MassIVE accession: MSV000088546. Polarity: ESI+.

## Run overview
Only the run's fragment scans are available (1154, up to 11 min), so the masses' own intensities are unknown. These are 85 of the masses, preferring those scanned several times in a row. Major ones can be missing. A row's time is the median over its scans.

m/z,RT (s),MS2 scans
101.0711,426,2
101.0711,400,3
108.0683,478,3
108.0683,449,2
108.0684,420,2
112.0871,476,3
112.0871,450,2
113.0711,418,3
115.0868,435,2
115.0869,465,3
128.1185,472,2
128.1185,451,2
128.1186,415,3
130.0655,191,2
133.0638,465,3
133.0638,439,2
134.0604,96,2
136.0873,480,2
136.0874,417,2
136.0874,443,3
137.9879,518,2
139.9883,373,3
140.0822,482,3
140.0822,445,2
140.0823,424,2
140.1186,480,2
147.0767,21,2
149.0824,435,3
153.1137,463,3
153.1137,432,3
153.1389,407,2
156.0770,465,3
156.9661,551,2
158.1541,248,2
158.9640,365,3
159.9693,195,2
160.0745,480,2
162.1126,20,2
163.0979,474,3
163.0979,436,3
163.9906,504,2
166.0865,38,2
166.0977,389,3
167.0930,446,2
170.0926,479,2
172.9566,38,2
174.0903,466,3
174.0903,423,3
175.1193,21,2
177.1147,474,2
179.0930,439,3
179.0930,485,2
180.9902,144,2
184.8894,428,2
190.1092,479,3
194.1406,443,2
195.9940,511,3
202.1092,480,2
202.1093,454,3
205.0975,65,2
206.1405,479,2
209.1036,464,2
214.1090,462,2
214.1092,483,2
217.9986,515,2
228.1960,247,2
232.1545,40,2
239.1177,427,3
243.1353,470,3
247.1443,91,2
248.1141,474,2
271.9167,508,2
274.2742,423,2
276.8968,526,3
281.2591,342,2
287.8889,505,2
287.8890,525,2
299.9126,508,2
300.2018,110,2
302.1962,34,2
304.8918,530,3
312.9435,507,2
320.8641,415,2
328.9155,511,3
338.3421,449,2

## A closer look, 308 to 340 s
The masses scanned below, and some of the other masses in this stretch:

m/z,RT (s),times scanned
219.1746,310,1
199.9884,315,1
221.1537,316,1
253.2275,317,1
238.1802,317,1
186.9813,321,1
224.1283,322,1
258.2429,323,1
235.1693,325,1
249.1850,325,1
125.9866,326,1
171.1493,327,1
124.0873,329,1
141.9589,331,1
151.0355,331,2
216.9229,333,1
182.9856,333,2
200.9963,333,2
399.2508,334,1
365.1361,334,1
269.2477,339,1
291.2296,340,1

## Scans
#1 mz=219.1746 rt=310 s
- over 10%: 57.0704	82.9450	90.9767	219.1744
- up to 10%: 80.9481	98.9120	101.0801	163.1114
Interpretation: Ion formula probably C15H23O+.

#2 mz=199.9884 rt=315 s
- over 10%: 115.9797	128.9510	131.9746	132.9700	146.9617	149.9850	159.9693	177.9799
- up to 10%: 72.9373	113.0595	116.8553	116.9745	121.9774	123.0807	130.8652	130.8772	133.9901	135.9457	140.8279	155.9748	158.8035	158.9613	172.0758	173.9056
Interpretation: Likely inorganic or metal-containing ion. Confidence 0.80.

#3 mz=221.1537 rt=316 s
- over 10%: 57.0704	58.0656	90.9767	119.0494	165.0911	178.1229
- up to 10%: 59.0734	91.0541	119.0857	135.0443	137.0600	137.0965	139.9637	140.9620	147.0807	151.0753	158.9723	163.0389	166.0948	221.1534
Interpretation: Likely 2,6-Di-tert-butyl-1,4-benzoquinone, CC(C)(C)C1=CC(=O)C=C(C(C)(C)C)C1=O (C14H20O2, [M+H]+). Confidence 0.82.
Possible structures for C14H20O2 [M+H]+ (probability): 2,6-Di-tert-butyl-1,4-benzoquinone, CC(C)(C)C1=CC(=O)C=C(C(C)(C)C)C1=O: 0.82; CC(C)(C)C1=CC(=O)C(C(C)(C)C)=CC1=O: 0.07; not listed: 0.11
Peaks: 57.0704 C4H9+; 91.0541 C7H7+; 119.0494 C8H7O+; 119.0857 C9H11+; 135.0443 C8H7O2+ (C6H14 lost); 137.0600 C8H9O2+ (C6H12 lost); 137.0965 C9H13O+ (C5H8O lost); 151.0753 C9H11O2+ (C5H10 lost); 165.0911 C10H13O2+ (C4H8 lost); 221.1534 precursor

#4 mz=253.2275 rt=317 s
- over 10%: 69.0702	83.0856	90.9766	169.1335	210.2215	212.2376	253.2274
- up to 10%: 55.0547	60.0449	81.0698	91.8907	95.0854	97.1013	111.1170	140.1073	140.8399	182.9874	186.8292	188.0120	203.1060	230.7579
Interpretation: Ion formula probably C15H29N2O+. Confidence 0.62.
Peaks: 55.0547 C4H7+; 60.0449 C2H6NO+; 69.0702 C5H9+; 81.0698 C6H9+; 83.0856 C6H11+; 95.0854 C7H11+; 97.1013 C7H13+; 111.1170 C8H15+; 140.1073 C8H14NO+; 169.1335 C9H17N2O+ (C6H12 lost); 210.2215 C14H28N+ (HNCO lost); 253.2274 precursor

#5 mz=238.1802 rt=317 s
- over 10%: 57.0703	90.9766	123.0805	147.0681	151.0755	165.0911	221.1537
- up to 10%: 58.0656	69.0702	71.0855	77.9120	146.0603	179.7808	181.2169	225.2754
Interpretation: Elutes with scan 3, and the two masses fit one molecule, C14H20O2, as [M+H]+ there and [M+NH4]+ here. [M+NH4]+ of C14H20O2; best candidate, uncertain: 2,6-Di-tert-butyl-1,4-benzoquinone, CC(C)(C)C1=CC(=O)C=C(C(C)(C)C)C1=O. Confidence 0.61.
Possible structures for C14H20O2 [M+NH4]+ (probability): 2,6-Di-tert-butyl-1,4-benzoquinone, CC(C)(C)C1=CC(=O)C=C(C(C)(C)C)C1=O: 0.61; CC(C)(C)C1=CC(=O)C(C(C)(C)C)=CC1=O: 0.12; not listed: 0.27
Peaks: 57.0703 C4H9+; 69.0702 C5H9+; 71.0855 C5H11+; 123.0805 C8H11O+; 151.0755 C9H11O2+ (C5H13N lost); 165.0911 C10H13O2+ (C4H11N lost); 221.1537 C14H21O2+ (NH3 lost)

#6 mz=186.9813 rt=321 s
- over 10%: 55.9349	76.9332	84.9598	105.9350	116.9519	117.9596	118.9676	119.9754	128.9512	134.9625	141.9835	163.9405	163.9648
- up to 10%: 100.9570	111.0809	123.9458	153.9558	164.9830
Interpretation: Likely inorganic or metal-containing ion. Confidence 0.80.

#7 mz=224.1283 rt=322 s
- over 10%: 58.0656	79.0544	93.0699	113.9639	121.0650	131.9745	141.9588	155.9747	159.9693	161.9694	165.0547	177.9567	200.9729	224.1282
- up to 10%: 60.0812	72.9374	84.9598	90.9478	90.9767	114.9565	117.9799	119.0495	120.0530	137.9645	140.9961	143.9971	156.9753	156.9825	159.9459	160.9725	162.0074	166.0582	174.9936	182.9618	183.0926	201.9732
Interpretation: The ion is C12H18NO3+. A better scan would help confirm this. Much of the strong signal is not assigned to this ion.

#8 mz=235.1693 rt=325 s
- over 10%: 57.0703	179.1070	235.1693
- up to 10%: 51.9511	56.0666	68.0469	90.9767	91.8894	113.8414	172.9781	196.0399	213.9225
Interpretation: Likely 3,5-Ditert-butyl-4-hydroxybenzaldehyde, CC(C)(C)c1cc(C=O)cc(C(C)(C)C)c1O (C15H22O2, [M+H]+). Confidence 0.81.
Possible structures for C15H22O2 [M+H]+ (probability): 3,5-Ditert-butyl-4-hydroxybenzaldehyde, CC(C)(C)c1cc(C=O)cc(C(C)(C)C)c1O: 0.81; 3,5-Di-tert-butylsalicylaldehyde, CC(C)(C)c1cc(C=O)c(O)c(C(C)(C)C)c1: 0.08; not listed: 0.11
Peaks: 57.0703 C4H9+; 179.1070 C11H15O2+ (C4H8 lost); 235.1693 precursor

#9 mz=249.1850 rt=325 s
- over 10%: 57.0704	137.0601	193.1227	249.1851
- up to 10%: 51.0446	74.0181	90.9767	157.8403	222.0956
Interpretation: Likely 3',5'-Bis(tert-butyl)-4'-hydroxyacetophenone, CC(=O)c1cc(C(C)(C)C)c(O)c(C(C)(C)C)c1 (C16H24O2, [M+H]+). Confidence 0.74.
Possible structures for C16H24O2 [M+H]+ (probability): 3',5'-Bis(tert-butyl)-4'-hydroxyacetophenone, CC(=O)c1cc(C(C)(C)C)c(O)c(C(C)(C)C)c1: 0.74; 1-(3,5-ditert-butyl-2-hydroxyphenyl)ethanone, CC(=O)c1cc(C(C)(C)C)cc(C(C)(C)C)c1O: 0.03; 7-tert-butyl-2,2,8-trimethyl-3,4-dihydrochromen-6-ol, Cc1c2c(cc(O)c1C(C)(C)C)CCC(C)(C)O2: 0.03; not listed: 0.20
Peaks: 57.0704 C4H9+; 137.0601 C8H9O2+; 193.1227 C12H17O2+ (C4H8 lost); 249.1851 precursor

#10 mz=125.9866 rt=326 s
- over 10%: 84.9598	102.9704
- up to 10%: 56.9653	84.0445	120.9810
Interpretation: Probably not a sample metabolite as such: calcium adduct ion, CaC3H4NO2+. Confidence 0.65.

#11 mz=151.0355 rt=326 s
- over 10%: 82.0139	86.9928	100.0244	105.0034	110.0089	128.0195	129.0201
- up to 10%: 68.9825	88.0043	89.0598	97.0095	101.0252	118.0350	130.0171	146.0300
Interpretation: Probably not a sample metabolite as such: magnesium adduct ion, MgC5H7N2O2+. Confidence 0.79.

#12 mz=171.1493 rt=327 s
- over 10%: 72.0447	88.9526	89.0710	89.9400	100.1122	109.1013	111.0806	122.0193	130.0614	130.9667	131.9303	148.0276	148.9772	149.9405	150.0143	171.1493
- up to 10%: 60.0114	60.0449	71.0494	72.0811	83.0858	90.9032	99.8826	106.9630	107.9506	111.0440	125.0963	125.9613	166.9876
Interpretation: Likely formula C9H18N2O ([M+H]+, ion C9H19N2O+).

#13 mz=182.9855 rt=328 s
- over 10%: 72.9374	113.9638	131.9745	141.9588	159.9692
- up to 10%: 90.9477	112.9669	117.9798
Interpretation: Likely inorganic or metal-containing ion. Confidence 0.80.

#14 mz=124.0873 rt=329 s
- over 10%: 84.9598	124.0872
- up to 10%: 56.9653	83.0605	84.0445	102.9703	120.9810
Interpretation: Ion formula probably C6H10N3+. May be an in-source fragment.

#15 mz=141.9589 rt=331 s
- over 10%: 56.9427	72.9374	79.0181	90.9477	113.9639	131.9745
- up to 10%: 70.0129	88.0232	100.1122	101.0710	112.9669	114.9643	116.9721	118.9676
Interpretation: Likely inorganic or metal-containing ion. Confidence 0.80.

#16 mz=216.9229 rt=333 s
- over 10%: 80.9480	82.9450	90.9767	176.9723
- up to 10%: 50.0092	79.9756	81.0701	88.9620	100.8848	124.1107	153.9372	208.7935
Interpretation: Probably not a sample metabolite as such: salt cluster ion, C2O2ClF3Na3+. Confidence 0.97.

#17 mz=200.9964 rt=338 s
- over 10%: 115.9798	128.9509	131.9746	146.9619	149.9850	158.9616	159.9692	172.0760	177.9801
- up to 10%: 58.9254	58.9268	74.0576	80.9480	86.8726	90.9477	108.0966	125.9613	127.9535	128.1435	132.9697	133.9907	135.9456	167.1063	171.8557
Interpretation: Likely inorganic or metal-containing ion. Confidence 0.80.

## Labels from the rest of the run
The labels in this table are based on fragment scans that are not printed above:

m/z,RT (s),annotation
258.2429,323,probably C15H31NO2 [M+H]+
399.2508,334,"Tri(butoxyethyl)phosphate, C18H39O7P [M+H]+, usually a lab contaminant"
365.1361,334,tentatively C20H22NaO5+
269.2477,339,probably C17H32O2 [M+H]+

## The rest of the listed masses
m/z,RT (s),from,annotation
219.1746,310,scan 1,tentatively C15H23O+
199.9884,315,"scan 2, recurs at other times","probably an inorganic or metal-containing ion (perhaps background, or a peak's tail)"
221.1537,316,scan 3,"likely 2,6-Di-tert-butyl-1,4-benzoquinone, C14H20O2 [M+H]+, usually a lab contaminant"
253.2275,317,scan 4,tentatively C15H29N2O+
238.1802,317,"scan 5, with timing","probably [M+NH4]+ of the molecule that gives 221.1537 (likely 2,6-Di-tert-butyl-1,4-benzoquinone), usually a lab contaminant"
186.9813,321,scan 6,probably an inorganic or metal-containing ion
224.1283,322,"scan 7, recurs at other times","probably C12H18NO3+ (the spectrum may be mixed) (perhaps background, or a peak's tail)"
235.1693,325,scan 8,"likely 3,5-Ditert-butyl-4-hydroxybenzaldehyde, C15H22O2 [M+H]+, usually a lab contaminant"
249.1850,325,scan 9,"likely 3',5'-Bis(tert-butyl)-4'-hydroxyacetophenone, C16H24O2 [M+H]+, usually a lab contaminant"
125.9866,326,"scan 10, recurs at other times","probably a calcium adduct ion (perhaps background, or a peak's tail)"
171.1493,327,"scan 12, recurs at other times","probably C9H18N2O [M+H]+ (perhaps background, or a peak's tail)"
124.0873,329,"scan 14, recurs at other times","tentatively C6H10N3+ (perhaps background, or a peak's tail)"
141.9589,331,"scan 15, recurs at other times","probably an inorganic or metal-containing ion (perhaps background, or a peak's tail)"
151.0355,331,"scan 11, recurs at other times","probably a magnesium adduct ion (perhaps background, or a peak's tail)"
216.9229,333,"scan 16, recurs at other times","probably a salt cluster ion (perhaps background, or a peak's tail)"
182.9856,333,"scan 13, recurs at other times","probably an inorganic or metal-containing ion (perhaps background, or a peak's tail)"
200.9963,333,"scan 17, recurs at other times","probably an inorganic or metal-containing ion (perhaps background, or a peak's tail)"
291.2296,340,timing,probably [M+Na]+ of the molecule that gives 269.2477 (C17H32O2)

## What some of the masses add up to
- At 316 s, 2 masses probably come from one molecule, likely 2,6-Di-tert-butyl-1,4-benzoquinone (C14H20O2), usually a lab contaminant: 221.1537 [M+H]+ and 238.1802 [M+NH4]+.
- At 339 s, 2 masses probably come from one molecule, C17H32O2: 269.2477 [M+H]+ and 291.2296 [M+Na]+.